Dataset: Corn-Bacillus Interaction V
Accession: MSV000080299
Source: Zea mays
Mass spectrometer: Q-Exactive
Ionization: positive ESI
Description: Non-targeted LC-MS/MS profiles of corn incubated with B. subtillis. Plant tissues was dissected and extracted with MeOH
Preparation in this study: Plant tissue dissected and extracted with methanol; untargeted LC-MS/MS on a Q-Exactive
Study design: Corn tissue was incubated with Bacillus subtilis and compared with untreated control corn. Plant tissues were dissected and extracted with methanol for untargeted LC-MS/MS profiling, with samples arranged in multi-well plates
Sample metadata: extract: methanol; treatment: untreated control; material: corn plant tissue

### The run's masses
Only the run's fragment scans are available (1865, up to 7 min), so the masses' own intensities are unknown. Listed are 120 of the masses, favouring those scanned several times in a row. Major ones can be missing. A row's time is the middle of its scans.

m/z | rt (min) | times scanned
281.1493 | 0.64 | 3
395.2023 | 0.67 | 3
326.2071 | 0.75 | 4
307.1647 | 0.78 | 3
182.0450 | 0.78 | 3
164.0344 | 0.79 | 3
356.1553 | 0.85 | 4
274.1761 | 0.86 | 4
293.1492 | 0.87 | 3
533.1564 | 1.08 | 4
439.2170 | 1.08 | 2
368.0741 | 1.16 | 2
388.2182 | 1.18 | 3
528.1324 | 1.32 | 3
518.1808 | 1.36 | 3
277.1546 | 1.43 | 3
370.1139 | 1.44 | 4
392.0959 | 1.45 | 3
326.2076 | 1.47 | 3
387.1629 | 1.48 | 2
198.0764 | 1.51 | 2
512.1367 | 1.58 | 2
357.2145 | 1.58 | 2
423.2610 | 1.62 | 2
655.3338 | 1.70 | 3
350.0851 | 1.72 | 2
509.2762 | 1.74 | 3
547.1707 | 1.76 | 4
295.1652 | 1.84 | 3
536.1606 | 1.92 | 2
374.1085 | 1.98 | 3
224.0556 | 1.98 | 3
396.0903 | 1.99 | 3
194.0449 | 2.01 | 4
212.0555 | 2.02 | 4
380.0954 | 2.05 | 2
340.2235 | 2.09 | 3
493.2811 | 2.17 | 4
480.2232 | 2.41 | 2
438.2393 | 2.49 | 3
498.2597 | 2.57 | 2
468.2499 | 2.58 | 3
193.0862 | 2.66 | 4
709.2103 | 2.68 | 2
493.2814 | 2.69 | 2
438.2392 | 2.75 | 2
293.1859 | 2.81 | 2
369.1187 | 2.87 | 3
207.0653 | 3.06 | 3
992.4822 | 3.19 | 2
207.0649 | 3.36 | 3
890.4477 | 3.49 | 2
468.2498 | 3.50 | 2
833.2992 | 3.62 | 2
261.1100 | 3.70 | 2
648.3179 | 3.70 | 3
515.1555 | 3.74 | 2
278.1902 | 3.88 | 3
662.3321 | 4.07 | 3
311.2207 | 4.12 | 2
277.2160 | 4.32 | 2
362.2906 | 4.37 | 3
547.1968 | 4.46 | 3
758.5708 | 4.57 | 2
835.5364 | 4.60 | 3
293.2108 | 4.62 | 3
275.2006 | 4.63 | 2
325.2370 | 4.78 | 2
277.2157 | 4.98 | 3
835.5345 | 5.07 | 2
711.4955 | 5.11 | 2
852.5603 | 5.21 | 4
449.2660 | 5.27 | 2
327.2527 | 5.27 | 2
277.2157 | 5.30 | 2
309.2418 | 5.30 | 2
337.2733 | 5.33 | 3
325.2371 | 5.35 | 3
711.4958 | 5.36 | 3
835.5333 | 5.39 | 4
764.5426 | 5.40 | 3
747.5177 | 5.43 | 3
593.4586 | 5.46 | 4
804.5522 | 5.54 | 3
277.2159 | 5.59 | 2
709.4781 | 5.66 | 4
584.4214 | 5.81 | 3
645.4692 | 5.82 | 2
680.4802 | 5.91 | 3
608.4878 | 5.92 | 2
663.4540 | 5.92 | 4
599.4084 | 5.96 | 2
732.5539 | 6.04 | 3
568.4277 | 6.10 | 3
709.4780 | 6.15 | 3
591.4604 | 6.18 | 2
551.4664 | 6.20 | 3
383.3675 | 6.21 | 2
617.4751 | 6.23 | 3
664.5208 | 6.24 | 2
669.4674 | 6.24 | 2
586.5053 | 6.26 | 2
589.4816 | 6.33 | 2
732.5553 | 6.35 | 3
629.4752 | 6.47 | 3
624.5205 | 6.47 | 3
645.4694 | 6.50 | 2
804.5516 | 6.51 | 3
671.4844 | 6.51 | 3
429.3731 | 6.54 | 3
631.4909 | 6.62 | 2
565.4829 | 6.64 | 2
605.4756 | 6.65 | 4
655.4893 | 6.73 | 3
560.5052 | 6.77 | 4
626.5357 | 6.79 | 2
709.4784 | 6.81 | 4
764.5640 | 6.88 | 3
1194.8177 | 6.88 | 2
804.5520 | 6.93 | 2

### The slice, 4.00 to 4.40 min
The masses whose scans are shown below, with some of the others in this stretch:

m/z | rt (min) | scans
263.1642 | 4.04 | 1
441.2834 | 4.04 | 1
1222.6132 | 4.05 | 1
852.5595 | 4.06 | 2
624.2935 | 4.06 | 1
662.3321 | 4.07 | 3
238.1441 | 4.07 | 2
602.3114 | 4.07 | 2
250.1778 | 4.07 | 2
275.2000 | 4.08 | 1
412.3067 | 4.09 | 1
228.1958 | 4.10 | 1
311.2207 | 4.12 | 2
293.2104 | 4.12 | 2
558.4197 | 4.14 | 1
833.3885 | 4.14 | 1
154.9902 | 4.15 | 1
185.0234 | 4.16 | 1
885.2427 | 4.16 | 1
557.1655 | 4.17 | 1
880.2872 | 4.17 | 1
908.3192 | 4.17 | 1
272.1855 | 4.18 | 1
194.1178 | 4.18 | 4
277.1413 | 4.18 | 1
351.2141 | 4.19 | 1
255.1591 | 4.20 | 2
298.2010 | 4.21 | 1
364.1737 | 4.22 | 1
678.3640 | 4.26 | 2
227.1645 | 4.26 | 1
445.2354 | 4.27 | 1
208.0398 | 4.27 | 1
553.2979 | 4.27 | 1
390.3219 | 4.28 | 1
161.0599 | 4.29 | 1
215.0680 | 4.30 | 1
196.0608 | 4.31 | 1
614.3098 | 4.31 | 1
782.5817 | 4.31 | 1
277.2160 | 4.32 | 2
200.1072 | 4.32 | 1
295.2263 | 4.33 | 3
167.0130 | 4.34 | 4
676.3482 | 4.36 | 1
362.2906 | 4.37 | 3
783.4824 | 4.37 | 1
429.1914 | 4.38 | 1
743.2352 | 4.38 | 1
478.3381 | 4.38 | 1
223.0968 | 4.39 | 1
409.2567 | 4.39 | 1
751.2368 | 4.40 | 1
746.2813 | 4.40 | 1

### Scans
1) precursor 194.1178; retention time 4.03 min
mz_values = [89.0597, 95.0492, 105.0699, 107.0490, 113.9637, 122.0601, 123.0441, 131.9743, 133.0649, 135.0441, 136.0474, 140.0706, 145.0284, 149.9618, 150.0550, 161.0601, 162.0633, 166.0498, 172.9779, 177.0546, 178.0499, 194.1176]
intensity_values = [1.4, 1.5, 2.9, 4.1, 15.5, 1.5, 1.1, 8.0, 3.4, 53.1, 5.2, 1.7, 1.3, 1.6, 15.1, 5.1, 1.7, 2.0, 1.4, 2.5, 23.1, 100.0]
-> Ion C11H16NO2+, likely [M+H]+ of C11H15NO2; structure open.
Peak formulas, by exact mass: 105.0699 C8H9+ (loss of C3H7NO2) | 107.0490 C7H7O+ (loss of C4H9NO) | 133.0649 C9H9O+ (loss of C2H7NO) | 135.0441 C8H7O2+ (loss of C3H9N) | 150.0550 C8H8NO2+ (loss of C3H8) | 194.1176 C11H16NO2+ (precursor)

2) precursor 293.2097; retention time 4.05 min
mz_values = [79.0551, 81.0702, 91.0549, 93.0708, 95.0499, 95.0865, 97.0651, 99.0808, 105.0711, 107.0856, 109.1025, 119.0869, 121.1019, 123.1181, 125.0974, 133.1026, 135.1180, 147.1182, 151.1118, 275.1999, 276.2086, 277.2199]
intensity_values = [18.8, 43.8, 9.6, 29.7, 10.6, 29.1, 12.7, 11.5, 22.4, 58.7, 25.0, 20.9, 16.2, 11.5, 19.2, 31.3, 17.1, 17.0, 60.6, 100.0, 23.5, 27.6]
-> Precursor loses H2O to 275.1999. By mass alone: 151.1118 C10H15O+, 107.0856 C8H11+, 99.0808 C6H11O+, 97.0651 C6H9O+, 91.0549 C7H7+, 81.0702 C6H9+.

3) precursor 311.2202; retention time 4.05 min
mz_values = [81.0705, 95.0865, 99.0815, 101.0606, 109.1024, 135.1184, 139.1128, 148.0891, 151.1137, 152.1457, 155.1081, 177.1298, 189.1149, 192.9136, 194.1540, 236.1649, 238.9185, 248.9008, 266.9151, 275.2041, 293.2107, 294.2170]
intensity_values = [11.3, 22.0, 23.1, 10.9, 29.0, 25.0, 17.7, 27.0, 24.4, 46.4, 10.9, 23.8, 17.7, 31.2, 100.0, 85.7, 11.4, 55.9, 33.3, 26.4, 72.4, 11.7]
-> Ion formula probably C18H31O4+. This scan alone may not settle the call. Much of the strong signal is not assigned to this ion.

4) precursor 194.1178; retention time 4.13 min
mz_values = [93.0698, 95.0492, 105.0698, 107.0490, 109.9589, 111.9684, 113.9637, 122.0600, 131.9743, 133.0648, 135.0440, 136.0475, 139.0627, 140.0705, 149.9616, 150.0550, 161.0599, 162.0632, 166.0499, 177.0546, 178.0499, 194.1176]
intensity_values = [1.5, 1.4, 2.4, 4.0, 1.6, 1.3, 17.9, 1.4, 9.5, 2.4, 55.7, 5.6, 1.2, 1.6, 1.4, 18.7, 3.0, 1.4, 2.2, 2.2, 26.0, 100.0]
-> Ion C11H16NO2+, likely [M+H]+ of C11H15NO2; structure open.
Peak formulas, by exact mass: 105.0698 C8H9+ (loss of C3H7NO2) | 107.0490 C7H7O+ (loss of C4H9NO) | 133.0648 C9H9O+ (loss of C2H7NO) | 135.0440 C8H7O2+ (loss of C3H9N) | 150.0550 C8H8NO2+ (loss of C3H8) | 194.1176 C11H16NO2+ (precursor)

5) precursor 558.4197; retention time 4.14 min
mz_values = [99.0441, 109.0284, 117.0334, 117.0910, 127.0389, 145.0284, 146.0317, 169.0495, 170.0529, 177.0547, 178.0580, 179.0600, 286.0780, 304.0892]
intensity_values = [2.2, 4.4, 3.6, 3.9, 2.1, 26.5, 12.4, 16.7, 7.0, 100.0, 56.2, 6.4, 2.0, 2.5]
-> Tentatively PPG (9), CC(O)COC(C)COC(C)COC(C)COC(C)COC(C)COC(C)COC(C)COC(C)CO (C27H56O10, [M+NH4]+).
Ranked candidates for C27H56O10 [M+NH4]+: 0.53 PPG (9), CC(O)COC(C)COC(C)COC(C)COC(C)COC(C)COC(C)COC(C)COC(C)CO | 0.47 not listed
Peak formulas, by exact mass: 109.0284 C6H5O2+ | 145.0284 C9H5O2+ | 169.0495 C8H9O4+ | 177.0547 C10H9O3+

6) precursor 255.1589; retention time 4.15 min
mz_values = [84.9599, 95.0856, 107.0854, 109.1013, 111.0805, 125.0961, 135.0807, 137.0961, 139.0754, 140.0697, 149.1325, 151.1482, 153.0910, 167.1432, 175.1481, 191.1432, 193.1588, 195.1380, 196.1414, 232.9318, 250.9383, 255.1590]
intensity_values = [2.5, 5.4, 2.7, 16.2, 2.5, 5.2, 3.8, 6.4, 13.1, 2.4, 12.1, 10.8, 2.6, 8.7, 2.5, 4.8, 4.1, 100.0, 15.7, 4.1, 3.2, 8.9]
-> Ion C14H23O4+, likely [M+H]+ of C14H22O4; structure open.
Peak formulas, by exact mass: 95.0856 C7H11+ | 109.1013 C8H13+ | 125.0961 C8H13O+ | 137.0961 C9H13O+ | 139.0754 C8H11O2+ | 149.1325 C11H17+ | 151.1482 C11H19+ | 167.1432 C11H19O+ (loss of C3H4O3) | 191.1432 C13H19O+ (loss of CH2O2 + H2O) | 193.1588 C13H21O+ (loss of CH2O3) | 195.1380 C12H19O2+ (loss of C2H4O2) | 255.1590 C14H23O4+ (precursor)

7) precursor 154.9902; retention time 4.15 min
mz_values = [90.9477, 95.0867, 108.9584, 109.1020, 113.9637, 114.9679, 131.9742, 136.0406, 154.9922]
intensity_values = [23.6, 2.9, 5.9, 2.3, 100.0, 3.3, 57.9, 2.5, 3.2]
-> Reads as inorganic or metal-containing ion.

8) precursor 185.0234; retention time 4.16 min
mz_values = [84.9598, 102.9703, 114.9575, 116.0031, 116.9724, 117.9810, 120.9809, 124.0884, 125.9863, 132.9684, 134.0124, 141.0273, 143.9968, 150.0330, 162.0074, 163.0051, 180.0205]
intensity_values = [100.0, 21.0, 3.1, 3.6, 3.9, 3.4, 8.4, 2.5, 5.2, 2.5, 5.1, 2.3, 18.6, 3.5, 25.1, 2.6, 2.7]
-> Reads as calcium adduct ion (CaC5H9N2O3+).

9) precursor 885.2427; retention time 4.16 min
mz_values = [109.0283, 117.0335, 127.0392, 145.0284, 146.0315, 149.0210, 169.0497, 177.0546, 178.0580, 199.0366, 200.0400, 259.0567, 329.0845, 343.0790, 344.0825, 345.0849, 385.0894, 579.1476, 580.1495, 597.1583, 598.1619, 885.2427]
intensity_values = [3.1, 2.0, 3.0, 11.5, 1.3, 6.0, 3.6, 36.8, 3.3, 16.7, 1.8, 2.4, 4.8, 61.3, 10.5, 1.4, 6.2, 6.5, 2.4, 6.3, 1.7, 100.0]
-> Tentatively COc1cc(C=CC(=O)OCC2OC(COC(C)=O)(OC3OC(COC(C)=O)C(O)C(OC(C)=O)C3OC(C)=O)C(OC(=O)C=Cc3ccc(O)c(OC)c3)C2O)ccc1O or a related isomer (C40H46O21, [M+Na]+). Likely class: Carboxylic acids and derivatives.
Peak formulas, by exact mass: 109.0283 C6H5O2+ | 127.0392 C6H7O3+ | 145.0284 C9H5O2+ | 149.0210 C6H6NaO3+ | 169.0497 C8H9O4+ | 177.0546 C10H9O3+ | 199.0366 C10H8NaO3+ | 329.0845 C12H18NaO9+ | 343.0790 C16H16NaO7+ | 385.0894 C18H18NaO8+ | 885.2427 C40H46NaO21+ (precursor)

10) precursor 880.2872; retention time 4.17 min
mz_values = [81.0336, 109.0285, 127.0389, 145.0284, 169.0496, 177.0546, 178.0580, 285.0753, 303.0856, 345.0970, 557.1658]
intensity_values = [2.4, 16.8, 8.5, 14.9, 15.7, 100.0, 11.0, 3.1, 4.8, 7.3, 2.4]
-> Comes out with scan 9, and together they fit one molecule, C40H46O21, as [M+Na]+ there and [M+NH4]+ here. Tentatively COc1cc(C=CC(=O)OCC2OC(COC(C)=O)(OC3OC(COC(C)=O)C(O)C(OC(C)=O)C3OC(C)=O)C(OC(=O)C=Cc3ccc(O)c(OC)c3)C2O)ccc1O or a related isomer (C40H46O21, [M+NH4]+). Likely class: Carboxylic acids and derivatives.
Peak formulas, by exact mass: 109.0285 C6H5O2+ | 127.0389 C6H7O3+ | 145.0284 C9H5O2+ | 169.0496 C8H9O4+ | 177.0546 C10H9O3+ | 303.0856 C16H15O6+ | 345.0970 C18H17O7+

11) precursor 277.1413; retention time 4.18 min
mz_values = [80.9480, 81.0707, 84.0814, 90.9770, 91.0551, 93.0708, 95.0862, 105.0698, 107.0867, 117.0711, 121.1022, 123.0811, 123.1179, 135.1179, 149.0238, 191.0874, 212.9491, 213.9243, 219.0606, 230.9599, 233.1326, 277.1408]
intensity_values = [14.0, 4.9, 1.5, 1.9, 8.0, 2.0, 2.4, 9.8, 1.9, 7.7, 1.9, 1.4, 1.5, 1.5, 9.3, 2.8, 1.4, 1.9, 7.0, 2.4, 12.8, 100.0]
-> Elutes with scan 6, and together they fit one molecule, C14H22O4, as [M+H]+ there and [M+Na]+ here. Without that clue: By mass alone: 123.0811 C8H11O+, 105.0698 C8H9+, 95.0862 C7H11+, 84.0814 C5H10N+, 81.0707 C6H9+.

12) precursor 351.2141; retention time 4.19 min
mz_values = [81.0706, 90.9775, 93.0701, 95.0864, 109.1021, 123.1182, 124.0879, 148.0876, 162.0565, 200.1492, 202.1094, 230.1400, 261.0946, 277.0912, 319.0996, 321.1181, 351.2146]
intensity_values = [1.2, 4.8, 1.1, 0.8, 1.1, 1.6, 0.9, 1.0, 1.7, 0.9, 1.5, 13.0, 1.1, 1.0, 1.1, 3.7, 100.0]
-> Ion formula probably C18H32NaO5+. The call may need more than this one scan.

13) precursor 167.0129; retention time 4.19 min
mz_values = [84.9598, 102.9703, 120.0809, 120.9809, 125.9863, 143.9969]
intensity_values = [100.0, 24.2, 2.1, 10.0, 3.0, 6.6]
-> Reads as inorganic or metal-containing ion.

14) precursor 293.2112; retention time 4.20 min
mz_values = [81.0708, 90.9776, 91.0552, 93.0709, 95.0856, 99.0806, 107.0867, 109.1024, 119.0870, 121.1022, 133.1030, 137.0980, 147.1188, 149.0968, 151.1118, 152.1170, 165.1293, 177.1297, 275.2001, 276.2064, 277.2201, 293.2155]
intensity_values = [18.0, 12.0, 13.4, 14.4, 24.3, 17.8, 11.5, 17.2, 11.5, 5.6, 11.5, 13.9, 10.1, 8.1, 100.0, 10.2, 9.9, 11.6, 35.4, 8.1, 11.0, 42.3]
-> Ion C18H29O3+, likely [M+H]+ of C18H28O3; structure open. This scan alone may not settle the call.
Peak formulas, by exact mass: 81.0708 C6H9+ | 91.0552 C7H7+ | 93.0709 C7H9+ | 95.0856 C7H11+ | 99.0806 C6H11O+ | 149.0968 C10H13O+ | 151.1118 C10H15O+ | 275.2001 C18H27O2+ (loss of H2O)

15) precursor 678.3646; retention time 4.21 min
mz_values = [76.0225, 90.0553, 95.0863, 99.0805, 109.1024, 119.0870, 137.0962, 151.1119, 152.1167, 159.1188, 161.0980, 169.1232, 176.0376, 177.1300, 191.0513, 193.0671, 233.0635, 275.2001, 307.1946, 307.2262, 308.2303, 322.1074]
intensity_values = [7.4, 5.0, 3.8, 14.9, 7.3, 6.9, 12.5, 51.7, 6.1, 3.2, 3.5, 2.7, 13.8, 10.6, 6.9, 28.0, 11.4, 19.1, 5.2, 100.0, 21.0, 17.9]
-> By mass alone: 151.1119 C10H15O+, 137.0962 C9H13O+, 99.0805 C6H11O+, 90.0553 C3H8NO2+.

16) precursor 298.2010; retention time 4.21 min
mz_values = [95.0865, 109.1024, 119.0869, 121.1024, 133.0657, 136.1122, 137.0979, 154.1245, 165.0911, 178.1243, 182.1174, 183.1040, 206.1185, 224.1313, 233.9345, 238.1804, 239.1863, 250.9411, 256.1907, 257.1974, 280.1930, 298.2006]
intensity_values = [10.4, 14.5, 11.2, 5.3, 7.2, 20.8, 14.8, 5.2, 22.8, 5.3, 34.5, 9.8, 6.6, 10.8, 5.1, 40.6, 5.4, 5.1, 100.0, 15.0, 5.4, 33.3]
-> Ion formula probably C16H28NO4+.
Peak formulas, by exact mass: 95.0865 C7H11+ | 133.0657 C9H9O+ | 136.1122 C9H14N+ | 165.0911 C10H13O2+ | 182.1174 C10H16NO2+ | 238.1804 C14H24NO2+ (loss of C2H4O2) | 256.1907 C14H26NO3+ (loss of C2H2O) | 298.2006 C16H28NO4+ (precursor)

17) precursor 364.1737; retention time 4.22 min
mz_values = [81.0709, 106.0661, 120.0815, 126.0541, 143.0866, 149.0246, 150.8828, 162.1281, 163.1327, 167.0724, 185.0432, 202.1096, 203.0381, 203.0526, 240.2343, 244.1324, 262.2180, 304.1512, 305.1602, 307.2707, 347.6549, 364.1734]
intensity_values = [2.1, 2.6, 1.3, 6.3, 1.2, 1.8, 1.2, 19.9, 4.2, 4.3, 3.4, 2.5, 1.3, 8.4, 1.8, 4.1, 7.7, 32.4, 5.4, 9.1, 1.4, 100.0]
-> Ion formula probably C17H27NNaO6+. This scan alone may not settle the call.
Peak formulas, by exact mass: 81.0709 C6H9+ | 106.0661 C7H8N+ | 120.0815 C8H10N+ | 126.0541 C6H8NO2+ | 162.1281 C11H16N+ | 167.0724 C12H9N+• | 203.0526 C6H12NaO6+ | 244.1324 C15H18NO2+ | 304.1512 C15H23NNaO4+ (loss of C2H4O2) | 305.1602 C15H24NNaO4+• | 364.1734 C17H27NNaO6+ (precursor)

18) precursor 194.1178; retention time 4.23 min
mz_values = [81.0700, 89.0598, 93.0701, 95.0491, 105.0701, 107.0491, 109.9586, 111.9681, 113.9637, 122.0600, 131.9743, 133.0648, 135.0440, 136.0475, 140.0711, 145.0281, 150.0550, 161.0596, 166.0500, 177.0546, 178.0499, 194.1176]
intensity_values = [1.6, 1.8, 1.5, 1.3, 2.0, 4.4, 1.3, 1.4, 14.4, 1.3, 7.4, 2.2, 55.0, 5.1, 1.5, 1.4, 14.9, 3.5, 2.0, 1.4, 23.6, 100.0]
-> Ion C11H16NO2+, likely [M+H]+ of C11H15NO2; structure open.
Peak formulas, by exact mass: 107.0491 C7H7O+ (loss of C4H9NO) | 133.0648 C9H9O+ (loss of C2H7NO) | 135.0440 C8H7O2+ (loss of C3H9N) | 150.0550 C8H8NO2+ (loss of C3H8) | 194.1176 C11H16NO2+ (precursor)

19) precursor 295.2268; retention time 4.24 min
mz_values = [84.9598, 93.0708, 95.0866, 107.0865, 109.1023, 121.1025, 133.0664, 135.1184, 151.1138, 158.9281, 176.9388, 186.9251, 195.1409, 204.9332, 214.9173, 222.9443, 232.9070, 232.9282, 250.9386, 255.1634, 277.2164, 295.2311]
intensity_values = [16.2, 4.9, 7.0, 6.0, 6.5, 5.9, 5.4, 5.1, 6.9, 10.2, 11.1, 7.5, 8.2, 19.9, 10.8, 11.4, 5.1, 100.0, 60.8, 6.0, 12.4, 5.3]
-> Composition C18H31O3+; not identified further. This scan alone may not settle the call. Much of the strong signal is not assigned to this ion.

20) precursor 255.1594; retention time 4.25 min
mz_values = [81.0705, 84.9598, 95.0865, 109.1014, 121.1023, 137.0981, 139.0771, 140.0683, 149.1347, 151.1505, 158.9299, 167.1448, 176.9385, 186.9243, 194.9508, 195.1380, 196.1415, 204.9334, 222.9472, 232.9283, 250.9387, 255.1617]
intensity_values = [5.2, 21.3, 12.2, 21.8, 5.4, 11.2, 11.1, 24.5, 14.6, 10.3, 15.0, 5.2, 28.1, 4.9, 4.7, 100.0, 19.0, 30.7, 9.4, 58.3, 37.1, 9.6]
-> Ion formula probably C14H23O4+. Much of the strong signal is not assigned to this ion.

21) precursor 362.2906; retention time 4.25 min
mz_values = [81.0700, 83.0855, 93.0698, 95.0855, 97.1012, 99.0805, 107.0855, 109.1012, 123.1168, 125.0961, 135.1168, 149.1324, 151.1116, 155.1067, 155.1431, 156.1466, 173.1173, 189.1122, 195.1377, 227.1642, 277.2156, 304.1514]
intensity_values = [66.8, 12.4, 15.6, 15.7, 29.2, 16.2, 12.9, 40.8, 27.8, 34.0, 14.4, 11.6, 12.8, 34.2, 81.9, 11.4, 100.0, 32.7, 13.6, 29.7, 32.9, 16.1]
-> A weak lead: FA 19:1;O3, C19H36O5, [M+NH4]+.
Peak formulas, by exact mass: 81.0700 C6H9+ | 83.0855 C6H11+ | 93.0698 C7H9+ | 95.0855 C7H11+ | 97.1012 C7H13+ | 99.0805 C6H11O+ | 107.0855 C8H11+ | 109.1012 C8H13+ | 123.1168 C9H15+ | 125.0961 C8H13O+ | 135.1168 C10H15+ | 149.1324 C11H17+ | 151.1116 C10H15O+ | 155.1067 C9H15O2+ | 155.1431 C10H19O+ | 173.1173 C9H17O3+ | 189.1122 C9H17O4+ | 195.1377 C12H19O2+ | 277.2156 C18H29O2+

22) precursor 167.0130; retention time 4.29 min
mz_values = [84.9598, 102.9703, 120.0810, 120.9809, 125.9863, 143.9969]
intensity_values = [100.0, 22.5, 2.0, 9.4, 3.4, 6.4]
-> Reads as inorganic or metal-containing ion.

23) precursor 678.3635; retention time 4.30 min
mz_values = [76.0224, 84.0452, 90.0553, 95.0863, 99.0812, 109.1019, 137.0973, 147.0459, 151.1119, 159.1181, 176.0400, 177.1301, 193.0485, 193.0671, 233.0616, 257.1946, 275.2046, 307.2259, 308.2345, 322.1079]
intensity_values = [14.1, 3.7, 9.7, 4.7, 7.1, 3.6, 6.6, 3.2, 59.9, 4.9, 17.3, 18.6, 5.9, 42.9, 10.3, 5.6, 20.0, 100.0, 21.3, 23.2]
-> By mass alone: 151.1119 C10H15O+, 99.0812 C6H11O+, 90.0553 C3H8NO2+.

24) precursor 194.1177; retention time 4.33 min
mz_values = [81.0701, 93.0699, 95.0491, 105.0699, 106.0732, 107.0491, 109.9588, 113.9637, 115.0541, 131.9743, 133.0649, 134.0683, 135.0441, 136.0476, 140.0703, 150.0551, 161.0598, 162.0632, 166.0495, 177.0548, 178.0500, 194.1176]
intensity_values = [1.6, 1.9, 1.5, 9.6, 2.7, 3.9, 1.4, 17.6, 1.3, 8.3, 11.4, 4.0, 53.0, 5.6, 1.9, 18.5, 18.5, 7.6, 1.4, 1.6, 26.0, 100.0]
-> Ion C11H16NO2+, likely [M+H]+ of C11H15NO2; structure open.
Peak formulas, by exact mass: 105.0699 C8H9+ (loss of C3H7NO2) | 107.0491 C7H7O+ (loss of C4H9NO) | 133.0649 C9H9O+ (loss of C2H7NO) | 135.0441 C8H7O2+ (loss of C3H9N) | 150.0551 C8H8NO2+ (loss of C3H8) | 194.1176 C11H16NO2+ (precursor)

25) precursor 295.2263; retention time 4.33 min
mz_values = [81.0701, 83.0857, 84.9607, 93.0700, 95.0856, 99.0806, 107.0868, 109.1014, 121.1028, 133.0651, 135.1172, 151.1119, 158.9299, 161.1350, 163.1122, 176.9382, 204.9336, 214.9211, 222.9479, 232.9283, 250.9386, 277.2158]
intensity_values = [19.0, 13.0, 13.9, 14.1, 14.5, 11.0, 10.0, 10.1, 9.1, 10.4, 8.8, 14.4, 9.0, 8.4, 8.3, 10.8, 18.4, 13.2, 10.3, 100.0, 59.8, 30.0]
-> Ion formula probably C18H31O3+. Much of the strong signal is not assigned to this ion.

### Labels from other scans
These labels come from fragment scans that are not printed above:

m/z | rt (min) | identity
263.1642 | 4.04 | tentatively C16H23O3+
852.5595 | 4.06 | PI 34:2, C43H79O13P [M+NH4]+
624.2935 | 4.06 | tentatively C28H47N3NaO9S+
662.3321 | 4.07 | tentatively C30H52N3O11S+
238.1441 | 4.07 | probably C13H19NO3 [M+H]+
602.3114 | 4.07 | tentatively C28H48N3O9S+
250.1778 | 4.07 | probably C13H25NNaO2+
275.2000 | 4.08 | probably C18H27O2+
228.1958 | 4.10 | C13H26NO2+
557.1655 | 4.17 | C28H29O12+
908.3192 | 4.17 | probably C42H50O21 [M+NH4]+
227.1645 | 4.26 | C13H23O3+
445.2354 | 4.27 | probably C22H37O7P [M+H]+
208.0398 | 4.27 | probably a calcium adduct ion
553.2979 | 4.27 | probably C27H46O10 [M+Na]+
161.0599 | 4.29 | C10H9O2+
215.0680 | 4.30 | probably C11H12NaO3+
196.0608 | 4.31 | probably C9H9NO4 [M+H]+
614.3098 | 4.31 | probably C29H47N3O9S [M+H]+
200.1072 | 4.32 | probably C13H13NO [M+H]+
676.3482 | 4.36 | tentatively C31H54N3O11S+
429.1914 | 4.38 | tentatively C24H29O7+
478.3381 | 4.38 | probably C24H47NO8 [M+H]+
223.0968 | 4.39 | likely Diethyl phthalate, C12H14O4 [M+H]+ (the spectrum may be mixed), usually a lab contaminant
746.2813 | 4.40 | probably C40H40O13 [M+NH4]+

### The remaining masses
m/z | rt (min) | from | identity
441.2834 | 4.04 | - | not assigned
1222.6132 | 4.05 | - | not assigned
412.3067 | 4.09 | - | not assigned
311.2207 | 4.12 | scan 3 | tentatively C18H31O4+ (the spectrum may be mixed)
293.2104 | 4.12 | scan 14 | probably C18H28O3 [M+H]+
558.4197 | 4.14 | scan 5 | tentatively PPG (9), C27H56O10 [M+NH4]+, usually a lab contaminant
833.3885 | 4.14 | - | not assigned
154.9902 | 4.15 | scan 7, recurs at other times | probably an inorganic or metal-containing ion (perhaps background, or a peak's tail)
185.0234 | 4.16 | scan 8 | probably a calcium adduct ion
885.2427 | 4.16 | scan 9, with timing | probably [M+Na]+ of the molecule that gives 880.2872 (C40H46O21)
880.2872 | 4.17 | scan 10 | tentatively COc1cc(C=CC(=O)OCC2OC(COC(C)=O)(OC3OC(COC(C)=O)C(O)C(OC(C)=O)C3OC(C)=O)C(OC(=O)C=Cc3ccc(O)c(OC)c3)C2O)ccc1O or an isomer, C40H46O21 [M+NH4]+
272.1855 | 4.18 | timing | probably [M+NH4]+ of the molecule that gives 255.1591 (C14H22O4)
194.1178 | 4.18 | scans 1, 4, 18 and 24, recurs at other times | probably C11H15NO2 [M+H]+ (perhaps background, or a peak's tail)
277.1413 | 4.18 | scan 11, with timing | probably [M+Na]+ of the molecule that gives 255.1591 (C14H22O4)
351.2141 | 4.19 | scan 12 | tentatively C18H32NaO5+
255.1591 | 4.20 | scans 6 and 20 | probably C14H22O4 [M+H]+
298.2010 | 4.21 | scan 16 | tentatively C16H28NO4+
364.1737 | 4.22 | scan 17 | tentatively C17H27NNaO6+
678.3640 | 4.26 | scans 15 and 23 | not assigned
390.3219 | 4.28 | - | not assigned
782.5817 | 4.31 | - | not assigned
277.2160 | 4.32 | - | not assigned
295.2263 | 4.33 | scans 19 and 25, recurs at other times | probably C18H31O3+ (the spectrum may be mixed) (perhaps background, or a peak's tail)
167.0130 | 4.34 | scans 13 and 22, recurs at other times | probably an inorganic or metal-containing ion (perhaps background, or a peak's tail)
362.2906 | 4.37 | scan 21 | tentatively FA 19:1;O3, C19H36O5 [M+NH4]+
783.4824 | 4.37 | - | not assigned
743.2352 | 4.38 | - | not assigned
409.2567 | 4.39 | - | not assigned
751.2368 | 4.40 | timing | probably [M+Na]+ of the molecule that gives 746.2813 (C40H40O13)

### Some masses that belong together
- At 4.17 min, 2 masses probably come from one molecule, tentatively COc1cc(C=CC(=O)OCC2OC(COC(C)=O)(OC3OC(COC(C)=O)C(O)C(OC(C)=O)C3OC(C)=O)C(OC(=O)C=Cc3ccc(O)c(OC)c3)C2O)ccc1O or an isomer (C40H46O21): 880.2872 [M+NH4]+ and 885.2427 [M+Na]+.
- At 4.20 min, 3 masses probably come from one molecule, C14H22O4: 255.1591 [M+H]+, 277.1413 [M+Na]+ and 272.1855 [M+NH4]+.
- At 4.40 min, 2 masses probably come from one molecule, C40H40O13: 746.2813 [M+NH4]+ and 751.2368 [M+Na]+.